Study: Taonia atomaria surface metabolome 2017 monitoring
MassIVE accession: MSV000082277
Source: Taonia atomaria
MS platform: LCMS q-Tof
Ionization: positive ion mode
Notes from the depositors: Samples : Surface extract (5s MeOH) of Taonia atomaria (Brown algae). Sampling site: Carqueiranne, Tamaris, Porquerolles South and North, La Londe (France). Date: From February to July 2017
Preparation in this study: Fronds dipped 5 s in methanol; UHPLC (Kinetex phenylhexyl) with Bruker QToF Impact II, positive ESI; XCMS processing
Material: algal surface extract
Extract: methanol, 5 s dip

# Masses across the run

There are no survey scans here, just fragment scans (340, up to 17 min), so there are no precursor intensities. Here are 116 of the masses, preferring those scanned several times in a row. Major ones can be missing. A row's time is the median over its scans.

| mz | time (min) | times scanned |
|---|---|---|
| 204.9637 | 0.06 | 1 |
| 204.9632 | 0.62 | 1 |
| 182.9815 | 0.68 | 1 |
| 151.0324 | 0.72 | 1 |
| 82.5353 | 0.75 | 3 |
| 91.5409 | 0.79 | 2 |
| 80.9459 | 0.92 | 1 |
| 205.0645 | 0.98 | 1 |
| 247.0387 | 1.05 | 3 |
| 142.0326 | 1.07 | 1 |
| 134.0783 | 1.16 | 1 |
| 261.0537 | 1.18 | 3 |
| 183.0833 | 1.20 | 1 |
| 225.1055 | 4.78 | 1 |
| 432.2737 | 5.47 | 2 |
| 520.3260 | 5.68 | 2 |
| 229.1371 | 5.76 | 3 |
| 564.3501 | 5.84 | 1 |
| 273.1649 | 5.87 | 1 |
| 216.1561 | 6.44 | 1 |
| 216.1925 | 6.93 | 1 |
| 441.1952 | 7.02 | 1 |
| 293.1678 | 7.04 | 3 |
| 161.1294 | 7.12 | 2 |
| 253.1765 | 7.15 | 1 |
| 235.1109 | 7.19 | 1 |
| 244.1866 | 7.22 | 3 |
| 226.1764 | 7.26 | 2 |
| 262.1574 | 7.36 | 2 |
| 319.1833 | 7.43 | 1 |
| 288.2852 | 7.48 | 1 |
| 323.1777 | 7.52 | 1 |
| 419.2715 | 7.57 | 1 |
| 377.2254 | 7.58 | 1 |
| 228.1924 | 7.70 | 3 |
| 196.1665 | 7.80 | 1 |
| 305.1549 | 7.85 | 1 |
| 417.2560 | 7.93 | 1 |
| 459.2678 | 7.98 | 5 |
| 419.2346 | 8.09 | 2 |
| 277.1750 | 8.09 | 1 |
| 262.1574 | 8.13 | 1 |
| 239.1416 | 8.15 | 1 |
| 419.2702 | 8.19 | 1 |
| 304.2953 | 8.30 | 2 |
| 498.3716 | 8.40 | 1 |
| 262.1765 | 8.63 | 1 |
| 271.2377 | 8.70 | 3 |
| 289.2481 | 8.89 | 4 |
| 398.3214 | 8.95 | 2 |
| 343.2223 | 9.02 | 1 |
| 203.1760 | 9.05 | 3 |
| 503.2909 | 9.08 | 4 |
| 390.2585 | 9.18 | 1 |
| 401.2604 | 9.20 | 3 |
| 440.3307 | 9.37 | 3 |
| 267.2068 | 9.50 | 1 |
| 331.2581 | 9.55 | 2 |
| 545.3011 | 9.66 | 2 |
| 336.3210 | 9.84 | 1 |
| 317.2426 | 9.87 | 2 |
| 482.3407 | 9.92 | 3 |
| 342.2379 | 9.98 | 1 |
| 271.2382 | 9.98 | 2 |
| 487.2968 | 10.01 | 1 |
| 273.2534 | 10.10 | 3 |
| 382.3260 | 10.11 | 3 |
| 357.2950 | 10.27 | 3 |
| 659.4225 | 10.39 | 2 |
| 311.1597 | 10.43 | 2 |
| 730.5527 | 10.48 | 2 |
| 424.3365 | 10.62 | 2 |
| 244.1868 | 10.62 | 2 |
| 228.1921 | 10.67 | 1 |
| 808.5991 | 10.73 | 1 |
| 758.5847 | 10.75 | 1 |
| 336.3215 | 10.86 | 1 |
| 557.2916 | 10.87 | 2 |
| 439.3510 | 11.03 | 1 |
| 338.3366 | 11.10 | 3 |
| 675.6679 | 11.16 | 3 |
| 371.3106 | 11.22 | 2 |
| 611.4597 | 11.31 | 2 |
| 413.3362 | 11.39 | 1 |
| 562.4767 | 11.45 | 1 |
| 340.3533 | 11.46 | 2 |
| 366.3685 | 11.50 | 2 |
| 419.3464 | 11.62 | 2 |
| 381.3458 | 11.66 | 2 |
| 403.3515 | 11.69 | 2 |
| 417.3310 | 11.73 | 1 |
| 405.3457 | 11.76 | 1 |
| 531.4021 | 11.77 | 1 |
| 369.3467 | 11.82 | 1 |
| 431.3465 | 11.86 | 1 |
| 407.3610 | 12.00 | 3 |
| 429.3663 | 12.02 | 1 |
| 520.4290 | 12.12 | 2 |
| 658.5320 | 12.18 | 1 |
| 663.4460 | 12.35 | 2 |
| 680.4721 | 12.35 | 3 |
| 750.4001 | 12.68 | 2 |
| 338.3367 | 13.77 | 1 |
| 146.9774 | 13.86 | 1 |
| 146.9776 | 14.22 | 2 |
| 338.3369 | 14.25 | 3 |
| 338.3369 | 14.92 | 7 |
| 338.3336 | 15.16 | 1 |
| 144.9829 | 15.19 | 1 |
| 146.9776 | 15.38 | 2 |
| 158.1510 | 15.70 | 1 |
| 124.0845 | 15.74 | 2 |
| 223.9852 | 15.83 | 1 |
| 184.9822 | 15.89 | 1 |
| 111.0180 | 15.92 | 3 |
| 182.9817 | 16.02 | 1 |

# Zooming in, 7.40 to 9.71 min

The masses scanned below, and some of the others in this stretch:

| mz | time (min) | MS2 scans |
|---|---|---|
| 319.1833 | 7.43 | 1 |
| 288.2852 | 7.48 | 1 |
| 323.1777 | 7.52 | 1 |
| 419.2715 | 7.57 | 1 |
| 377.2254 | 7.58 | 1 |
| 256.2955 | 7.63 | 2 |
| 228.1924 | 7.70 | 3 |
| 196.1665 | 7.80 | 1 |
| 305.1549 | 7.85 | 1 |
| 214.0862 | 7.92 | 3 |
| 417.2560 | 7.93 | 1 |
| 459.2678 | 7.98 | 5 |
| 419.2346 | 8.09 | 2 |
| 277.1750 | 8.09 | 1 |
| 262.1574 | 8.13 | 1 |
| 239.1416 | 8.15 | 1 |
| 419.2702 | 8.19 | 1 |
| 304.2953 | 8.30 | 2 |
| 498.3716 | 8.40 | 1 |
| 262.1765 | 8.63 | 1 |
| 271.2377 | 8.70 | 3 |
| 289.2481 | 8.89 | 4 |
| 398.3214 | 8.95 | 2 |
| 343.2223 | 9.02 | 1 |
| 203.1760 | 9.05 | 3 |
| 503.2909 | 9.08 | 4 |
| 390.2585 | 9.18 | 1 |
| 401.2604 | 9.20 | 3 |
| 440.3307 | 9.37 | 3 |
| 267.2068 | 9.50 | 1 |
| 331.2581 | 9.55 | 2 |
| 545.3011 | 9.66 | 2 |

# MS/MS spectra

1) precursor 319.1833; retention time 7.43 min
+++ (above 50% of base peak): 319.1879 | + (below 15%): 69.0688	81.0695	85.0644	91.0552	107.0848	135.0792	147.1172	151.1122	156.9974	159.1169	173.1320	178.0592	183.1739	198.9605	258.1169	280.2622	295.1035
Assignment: Low-mass fragments fit 173.1320 C13H17+, 159.1169 C12H15+, 151.1122 C10H15O+, 147.1172 C11H15+, 107.0848 C8H11+, 81.0695 C6H9+.

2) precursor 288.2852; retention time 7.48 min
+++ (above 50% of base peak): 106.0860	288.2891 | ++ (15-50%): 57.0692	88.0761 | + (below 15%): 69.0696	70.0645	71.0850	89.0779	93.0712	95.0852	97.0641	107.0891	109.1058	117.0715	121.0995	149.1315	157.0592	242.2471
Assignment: Low-mass fragments fit 88.0761 C4H10NO+, 71.0850 C5H11+, 70.0645 C4H8N+, 69.0696 C5H9+, 57.0692 C4H9+.

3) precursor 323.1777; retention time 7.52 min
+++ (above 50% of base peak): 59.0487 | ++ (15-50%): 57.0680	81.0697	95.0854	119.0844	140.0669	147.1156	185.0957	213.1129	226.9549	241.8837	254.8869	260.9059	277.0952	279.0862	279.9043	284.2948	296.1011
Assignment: Low-mass fragments fit 95.0854 C7H11+, 81.0697 C6H9+, 59.0487 C3H7O+.

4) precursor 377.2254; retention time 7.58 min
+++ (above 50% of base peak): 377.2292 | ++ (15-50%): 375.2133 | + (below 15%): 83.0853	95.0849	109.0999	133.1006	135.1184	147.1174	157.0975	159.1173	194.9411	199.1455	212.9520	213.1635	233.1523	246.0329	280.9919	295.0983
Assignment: Low-mass fragments fit 159.1173 C12H15+, 147.1174 C11H15+, 133.1006 C10H13+, 95.0849 C7H11+, 83.0853 C6H11+.

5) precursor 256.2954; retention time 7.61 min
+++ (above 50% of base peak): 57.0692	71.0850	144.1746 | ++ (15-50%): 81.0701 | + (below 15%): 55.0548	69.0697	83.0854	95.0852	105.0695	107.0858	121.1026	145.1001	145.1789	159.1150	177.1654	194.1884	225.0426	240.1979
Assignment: Ion formula probably C17H38N+. Estimated probability 0.80.
Peaks: 55.0548: C4H7+ | 57.0692: C4H9+ | 69.0697: C5H9+ | 71.0850: C5H11+ | 83.0854: C6H11+ | 144.1746: C9H22N+

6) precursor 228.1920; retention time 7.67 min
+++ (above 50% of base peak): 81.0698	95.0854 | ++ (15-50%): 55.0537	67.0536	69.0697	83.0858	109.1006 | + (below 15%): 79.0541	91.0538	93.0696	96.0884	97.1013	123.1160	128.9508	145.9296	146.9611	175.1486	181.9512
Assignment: Unknown.

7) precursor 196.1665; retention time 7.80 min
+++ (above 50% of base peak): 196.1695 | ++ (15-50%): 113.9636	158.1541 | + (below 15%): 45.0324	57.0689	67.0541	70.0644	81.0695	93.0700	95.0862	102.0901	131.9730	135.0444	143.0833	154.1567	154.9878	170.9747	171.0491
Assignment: Precursor loses C2H2O to 154.1567. Low-mass fragments fit 158.1541 C9H20NO+, 57.0689 C4H9+.

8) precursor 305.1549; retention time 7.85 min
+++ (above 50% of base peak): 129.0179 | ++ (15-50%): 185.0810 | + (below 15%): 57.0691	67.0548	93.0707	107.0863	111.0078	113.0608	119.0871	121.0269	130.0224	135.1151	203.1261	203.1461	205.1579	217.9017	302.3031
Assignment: Low-mass fragments fit 107.0863 C8H11+, 67.0548 C5H7+.

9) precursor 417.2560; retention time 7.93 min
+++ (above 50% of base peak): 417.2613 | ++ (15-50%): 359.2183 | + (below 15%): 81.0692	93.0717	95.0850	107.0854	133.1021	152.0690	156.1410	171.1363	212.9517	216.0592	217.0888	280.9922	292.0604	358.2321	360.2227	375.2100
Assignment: Low-mass fragments fit 107.0854 C8H11+, 95.0850 C7H11+, 81.0692 C6H9+.

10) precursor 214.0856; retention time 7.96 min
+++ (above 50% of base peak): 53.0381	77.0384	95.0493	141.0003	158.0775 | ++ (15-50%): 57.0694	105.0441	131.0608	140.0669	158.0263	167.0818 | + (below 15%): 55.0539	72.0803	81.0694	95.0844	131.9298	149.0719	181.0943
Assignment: Low-mass fragments fit 105.0441 C6H5N2+, 95.0493 C6H7O+, 81.0694 C6H9+, 77.0384 C6H5+, 72.0803 C4H10N+, 57.0694 C4H9+, 55.0539 C4H7+, 53.0381 C4H5+.

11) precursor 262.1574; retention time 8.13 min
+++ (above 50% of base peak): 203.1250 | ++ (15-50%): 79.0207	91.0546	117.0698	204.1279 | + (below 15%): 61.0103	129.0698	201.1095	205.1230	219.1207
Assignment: Low-mass fragments fit 117.0698 C9H9+, 91.0546 C7H7+.

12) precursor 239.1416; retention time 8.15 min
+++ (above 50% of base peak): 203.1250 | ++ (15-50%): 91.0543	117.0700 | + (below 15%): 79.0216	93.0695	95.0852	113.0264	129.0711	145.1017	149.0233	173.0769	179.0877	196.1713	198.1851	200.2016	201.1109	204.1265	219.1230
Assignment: Low-mass fragments fit 145.1017 C11H13+, 117.0700 C9H9+, 95.0852 C7H11+, 93.0695 C7H9+, 91.0543 C7H7+.

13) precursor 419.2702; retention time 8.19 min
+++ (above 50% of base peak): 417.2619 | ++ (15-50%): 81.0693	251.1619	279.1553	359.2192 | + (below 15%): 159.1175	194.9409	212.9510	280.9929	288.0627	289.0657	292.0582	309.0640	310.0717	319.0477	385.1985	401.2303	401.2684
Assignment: Low-mass fragments fit 159.1175 C12H15+, 81.0693 C6H9+.

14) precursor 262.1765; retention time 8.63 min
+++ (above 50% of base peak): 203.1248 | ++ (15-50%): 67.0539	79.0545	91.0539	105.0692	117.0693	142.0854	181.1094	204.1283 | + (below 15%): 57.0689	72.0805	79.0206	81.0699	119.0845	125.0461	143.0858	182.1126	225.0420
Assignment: Low-mass fragments fit 81.0699 C6H9+, 79.0545 C6H7+, 72.0805 C4H10N+, 67.0539 C5H7+, 57.0689 C4H9+.

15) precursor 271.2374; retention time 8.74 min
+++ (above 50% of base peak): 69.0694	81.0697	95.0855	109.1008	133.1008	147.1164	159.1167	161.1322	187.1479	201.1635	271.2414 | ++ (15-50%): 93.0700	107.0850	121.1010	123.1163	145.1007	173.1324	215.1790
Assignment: Ion formula probably C20H31+. Estimated probability 0.80.
Peaks: 69.0694: C5H9+ | 81.0697: C6H9+ | 93.0700: C7H9+ | 95.0855: C7H11+ | 107.0850: C8H11+ | 109.1008: C8H13+ | 121.1010: C9H13+ | 123.1163: C9H15+ | 133.1008: C10H13+ | 145.1007: C11H13+ | 147.1164: C11H15+ | 159.1167: C12H15+ | 161.1322: C12H17+ | 173.1324: C13H17+ | 187.1479: C14H19+ | 201.1635: C15H21+ | 215.1790: C16H23+ | 271.2414: C20H31+ precursor

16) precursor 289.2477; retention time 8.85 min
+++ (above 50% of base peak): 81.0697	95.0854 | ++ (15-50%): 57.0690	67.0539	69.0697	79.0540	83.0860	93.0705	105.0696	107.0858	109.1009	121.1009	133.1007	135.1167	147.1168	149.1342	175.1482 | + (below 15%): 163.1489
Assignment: Ion formula probably C20H33O+. Estimated probability 0.80.
Peaks: 57.0690: C4H9+ | 67.0539: C5H7+ | 69.0697: C5H9+ | 79.0540: C6H7+ | 81.0697: C6H9+ | 83.0860: C6H11+ | 93.0705: C7H9+ | 95.0854: C7H11+ | 105.0696: C8H9+ | 107.0858: C8H11+ | 109.1009: C8H13+ | 121.1009: C9H13+ | 133.1007: C10H13+ | 135.1167: C10H15+ | 147.1168: C11H15+ | 163.1489: C12H19+ | 175.1482: C13H19+

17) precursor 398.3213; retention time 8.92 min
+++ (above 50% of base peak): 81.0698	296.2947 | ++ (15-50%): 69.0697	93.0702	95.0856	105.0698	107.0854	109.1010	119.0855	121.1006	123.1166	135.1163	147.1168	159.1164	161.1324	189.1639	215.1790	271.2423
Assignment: Tentative formulas, best first: C23H44NO4+ 0.52. If C23H44NO4+: fragments: 296.2947 C19H38NO+, 271.2423 C20H31+, 215.1790 C16H23+, 189.1639 C14H21+, 161.1324 C12H17+, 159.1164 C12H15+, 147.1168 C11H15+, 135.1163 C10H15+, 123.1166 C9H15+, 121.1006 C9H13+, 119.0855 C9H11+, 109.1010 C8H13+, 107.0854 C8H11+, 105.0698 C8H9+, 95.0856 C7H11+, 93.0702 C7H9+, 81.0698 C6H9+, 69.0697 C5H9+.

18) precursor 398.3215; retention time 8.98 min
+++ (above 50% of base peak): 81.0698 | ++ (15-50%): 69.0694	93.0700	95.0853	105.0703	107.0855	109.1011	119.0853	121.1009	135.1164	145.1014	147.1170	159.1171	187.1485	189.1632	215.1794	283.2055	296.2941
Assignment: Low-mass fragments fit 159.1171 C12H15+, 147.1170 C11H15+, 145.1014 C11H13+, 135.1164 C10H15+, 121.1009 C9H13+, 119.0853 C9H11+, 109.1011 C8H13+, 107.0855 C8H11+, 105.0703 C8H9+, 95.0853 C7H11+, 93.0700 C7H9+, 81.0698 C6H9+, 69.0694 C5H9+. Tentative formulas, best first: C23H44NO4+ 0.42.

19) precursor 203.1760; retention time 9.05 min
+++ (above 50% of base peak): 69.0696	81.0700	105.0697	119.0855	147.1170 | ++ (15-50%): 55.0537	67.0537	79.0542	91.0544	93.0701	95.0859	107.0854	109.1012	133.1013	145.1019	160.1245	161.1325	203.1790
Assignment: Low-mass fragments fit 109.1012 C8H13+, 95.0859 C7H11+, 81.0700 C6H9+, 69.0696 C5H9+, 67.0537 C5H7+, 55.0537 C4H7+.

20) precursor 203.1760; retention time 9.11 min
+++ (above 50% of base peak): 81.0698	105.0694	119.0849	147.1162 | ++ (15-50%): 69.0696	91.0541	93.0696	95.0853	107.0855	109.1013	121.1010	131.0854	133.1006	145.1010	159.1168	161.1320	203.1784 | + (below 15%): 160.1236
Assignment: Low-mass fragments fit 109.1013 C8H13+, 95.0853 C7H11+, 81.0698 C6H9+, 69.0696 C5H9+.

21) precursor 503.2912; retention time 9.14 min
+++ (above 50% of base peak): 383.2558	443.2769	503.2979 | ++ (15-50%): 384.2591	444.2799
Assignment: Tentative formulas, best first: C24H43N2O9+ 0.09.

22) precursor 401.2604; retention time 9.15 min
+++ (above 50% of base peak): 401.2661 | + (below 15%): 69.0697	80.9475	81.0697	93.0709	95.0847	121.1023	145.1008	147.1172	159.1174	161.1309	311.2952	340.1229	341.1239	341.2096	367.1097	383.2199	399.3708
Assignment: Low-mass fragments fit 159.1174 C12H15+, 147.1172 C11H15+, 145.1008 C11H13+, 95.0847 C7H11+, 81.0697 C6H9+, 69.0697 C5H9+.

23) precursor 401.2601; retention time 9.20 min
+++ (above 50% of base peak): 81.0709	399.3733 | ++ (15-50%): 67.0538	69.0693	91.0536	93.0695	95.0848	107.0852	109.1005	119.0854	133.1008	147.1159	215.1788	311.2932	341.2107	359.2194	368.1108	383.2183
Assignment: Low-mass fragments fit 147.1159 C11H15+, 133.1008 C10H13+, 119.0854 C9H11+, 109.1005 C8H13+, 107.0852 C8H11+, 95.0848 C7H11+, 93.0695 C7H9+, 91.0536 C7H7+, 69.0693 C5H9+, 67.0538 C5H7+.

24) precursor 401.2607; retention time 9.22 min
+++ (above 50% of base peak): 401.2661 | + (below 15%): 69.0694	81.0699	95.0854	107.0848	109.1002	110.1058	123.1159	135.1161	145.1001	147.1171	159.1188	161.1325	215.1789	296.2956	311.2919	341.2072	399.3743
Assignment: Low-mass fragments fit 161.1325 C12H17+, 147.1171 C11H15+, 135.1161 C10H15+, 123.1159 C9H15+, 109.1002 C8H13+, 107.0848 C8H11+, 95.0854 C7H11+, 81.0699 C6H9+, 69.0694 C5H9+.

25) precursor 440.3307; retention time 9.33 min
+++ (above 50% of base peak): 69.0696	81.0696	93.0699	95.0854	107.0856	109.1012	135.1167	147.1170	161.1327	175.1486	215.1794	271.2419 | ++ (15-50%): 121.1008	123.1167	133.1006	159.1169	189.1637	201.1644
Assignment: Low-mass fragments fit 161.1327 C12H17+, 159.1169 C12H15+, 147.1170 C11H15+, 135.1167 C10H15+, 133.1006 C10H13+, 123.1167 C9H15+, 121.1008 C9H13+, 109.1012 C8H13+, 107.0856 C8H11+, 95.0854 C7H11+, 93.0699 C7H9+, 81.0696 C6H9+, 69.0696 C5H9+. Tentative formulas, best first: C29H46NS+ 0.10.

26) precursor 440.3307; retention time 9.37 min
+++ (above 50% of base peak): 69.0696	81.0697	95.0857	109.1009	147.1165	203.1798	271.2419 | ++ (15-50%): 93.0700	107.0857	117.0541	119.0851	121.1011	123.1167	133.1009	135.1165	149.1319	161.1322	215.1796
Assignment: Low-mass fragments fit 161.1322 C12H17+, 149.1319 C11H17+, 147.1165 C11H15+, 135.1165 C10H15+, 133.1009 C10H13+, 123.1167 C9H15+, 121.1011 C9H13+, 119.0851 C9H11+, 117.0541 C5H9O3+, 109.1009 C8H13+, 107.0857 C8H11+, 95.0857 C7H11+, 93.0700 C7H9+, 81.0697 C6H9+, 69.0696 C5H9+. Tentative formulas, best first: C29H46NS+ 0.10.

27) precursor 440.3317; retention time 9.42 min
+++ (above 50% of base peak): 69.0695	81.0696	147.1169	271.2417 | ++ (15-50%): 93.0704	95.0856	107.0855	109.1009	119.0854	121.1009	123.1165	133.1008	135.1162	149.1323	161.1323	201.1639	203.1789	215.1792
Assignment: Low-mass fragments fit 161.1323 C12H17+, 149.1323 C11H17+, 147.1169 C11H15+, 135.1162 C10H15+, 133.1008 C10H13+, 123.1165 C9H15+, 121.1009 C9H13+, 119.0854 C9H11+, 109.1009 C8H13+, 107.0855 C8H11+, 95.0856 C7H11+, 93.0704 C7H9+, 81.0696 C6H9+, 69.0695 C5H9+. Tentative formulas, best first: C25H46NO5+ 0.41; C29H46NS+ 0.12.

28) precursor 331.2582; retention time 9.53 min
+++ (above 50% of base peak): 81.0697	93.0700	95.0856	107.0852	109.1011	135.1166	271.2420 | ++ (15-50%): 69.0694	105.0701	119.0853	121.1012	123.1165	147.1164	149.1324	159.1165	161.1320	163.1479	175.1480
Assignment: C22H35O2+; most likely C22H34O2 as [M+H]+. No structure assigned. Estimated probability 0.82.
Peaks: 69.0694: C5H9+ | 81.0697: C6H9+ | 93.0700: C7H9+ | 95.0856: C7H11+ | 105.0701: C8H9+ | 107.0852: C8H11+ | 109.1011: C8H13+ | 119.0853: C9H11+ | 121.1012: C9H13+ | 123.1165: C9H15+ | 135.1166: C10H15+ | 147.1164: C11H15+ | 149.1324: C11H17+ | 159.1165: C12H15+ | 161.1320: C12H17+ | 163.1479: C12H19+ | 175.1480: C13H19+ | 271.2420: C20H31+

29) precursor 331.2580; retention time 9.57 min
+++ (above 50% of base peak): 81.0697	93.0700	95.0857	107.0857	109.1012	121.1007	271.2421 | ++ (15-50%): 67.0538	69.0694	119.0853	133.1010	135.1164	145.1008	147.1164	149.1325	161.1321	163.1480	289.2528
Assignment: C22H35O2+; most likely C22H34O2 as [M+H]+. No structure assigned. Estimated probability 0.82.
Peaks: 67.0538: C5H7+ | 69.0694: C5H9+ | 81.0697: C6H9+ | 93.0700: C7H9+ | 95.0857: C7H11+ | 107.0857: C8H11+ | 109.1012: C8H13+ | 119.0853: C9H11+ | 121.1007: C9H13+ | 133.1010: C10H13+ | 135.1164: C10H15+ | 145.1008: C11H13+ | 147.1164: C11H15+ | 149.1325: C11H17+ | 161.1321: C12H17+ | 163.1480: C12H19+ | 271.2421: C20H31+ | 289.2528: C20H33O+

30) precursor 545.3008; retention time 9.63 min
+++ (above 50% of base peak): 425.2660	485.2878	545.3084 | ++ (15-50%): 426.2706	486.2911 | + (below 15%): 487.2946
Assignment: Ion formula probably C29H46NaO8+. Estimated probability 0.53.
Chance of each structure for C29H46O8 [M+Na]+: 0.14 COC(=O)CCC(C)C1CCC2C3C(O)C(O)C4CC(OC(C)=O)CCC4(C)C3CC(OC(C)=O)C12C | 0.06 COCOC1CCC2(C)C(C1)CC(OC(C)=O)C1C2CC(OC(C)=O)C2(C)C1CCC2C1(C)OCCO1 | 0.05 COC(=O)CCC(C)C1CCC2C3C(OC(C)=O)CC4CC(O)CC(O)C4(C)C3CC(OC(C)=O)C12C | 0.04 COC(=O)CCC(C)C1(O)CCC2C3C(OC(C)=O)CC4(O)CC(OC(C)=O)CCC4(C)C3CCC21C | 0.71 something else
Peaks: 485.2878: C27H42NaO6+ | 545.3084: C29H46NaO8+ precursor

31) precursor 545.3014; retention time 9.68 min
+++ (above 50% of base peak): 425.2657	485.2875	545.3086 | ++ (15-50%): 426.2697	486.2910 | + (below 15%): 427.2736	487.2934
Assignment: Ion formula probably C29H46NaO8+. Estimated probability 0.53.
Chance of each structure for C29H46O8 [M+Na]+: 0.14 COC(=O)CCC(C)C1CCC2C3C(O)C(O)C4CC(OC(C)=O)CCC4(C)C3CC(OC(C)=O)C12C | 0.06 COCOC1CCC2(C)C(C1)CC(OC(C)=O)C1C2CC(OC(C)=O)C2(C)C1CCC2C1(C)OCCO1 | 0.05 COC(=O)CCC(C)C1CCC2C3C(OC(C)=O)CC4CC(O)CC(O)C4(C)C3CC(OC(C)=O)C12C | 0.04 COC(=O)CCC(C)C1(O)CCC2C3C(OC(C)=O)CC4(O)CC(OC(C)=O)CCC4(C)C3CCC21C | 0.71 something else
Peaks: 485.2875: C27H42NaO6+ | 545.3086: C29H46NaO8+ precursor

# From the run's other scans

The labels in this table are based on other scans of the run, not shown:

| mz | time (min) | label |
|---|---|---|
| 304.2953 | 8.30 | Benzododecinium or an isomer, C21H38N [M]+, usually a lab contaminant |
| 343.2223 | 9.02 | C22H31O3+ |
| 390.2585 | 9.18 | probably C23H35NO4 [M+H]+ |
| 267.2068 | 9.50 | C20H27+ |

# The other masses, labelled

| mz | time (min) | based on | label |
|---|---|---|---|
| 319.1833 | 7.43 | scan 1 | not assigned |
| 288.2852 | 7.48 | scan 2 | not assigned |
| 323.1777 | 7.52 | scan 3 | not assigned |
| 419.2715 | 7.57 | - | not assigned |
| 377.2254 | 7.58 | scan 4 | not assigned |
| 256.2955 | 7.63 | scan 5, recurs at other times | tentatively C17H38N+ (perhaps background, or a peak's tail) |
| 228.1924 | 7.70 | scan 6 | not assigned |
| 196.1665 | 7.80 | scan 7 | not assigned |
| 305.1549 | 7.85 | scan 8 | not assigned |
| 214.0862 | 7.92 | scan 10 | not assigned |
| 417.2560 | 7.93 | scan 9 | not assigned |
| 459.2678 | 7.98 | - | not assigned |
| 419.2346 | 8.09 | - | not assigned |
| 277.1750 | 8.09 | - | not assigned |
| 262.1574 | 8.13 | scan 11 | not assigned |
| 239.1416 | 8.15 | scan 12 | not assigned |
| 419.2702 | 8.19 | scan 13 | not assigned |
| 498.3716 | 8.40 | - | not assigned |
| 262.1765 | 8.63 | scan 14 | not assigned |
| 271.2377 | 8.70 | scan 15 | tentatively C20H31+ |
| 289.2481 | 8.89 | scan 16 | tentatively C20H33O+ |
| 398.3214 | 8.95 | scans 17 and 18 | not assigned |
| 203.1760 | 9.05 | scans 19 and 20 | not assigned |
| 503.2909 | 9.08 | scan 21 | not assigned |
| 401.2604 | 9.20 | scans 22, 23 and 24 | not assigned |
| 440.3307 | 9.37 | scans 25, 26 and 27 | not assigned |
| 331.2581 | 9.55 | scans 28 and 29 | probably C22H34O2 [M+H]+ |
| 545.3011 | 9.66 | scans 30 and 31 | tentatively C29H46NaO8+ |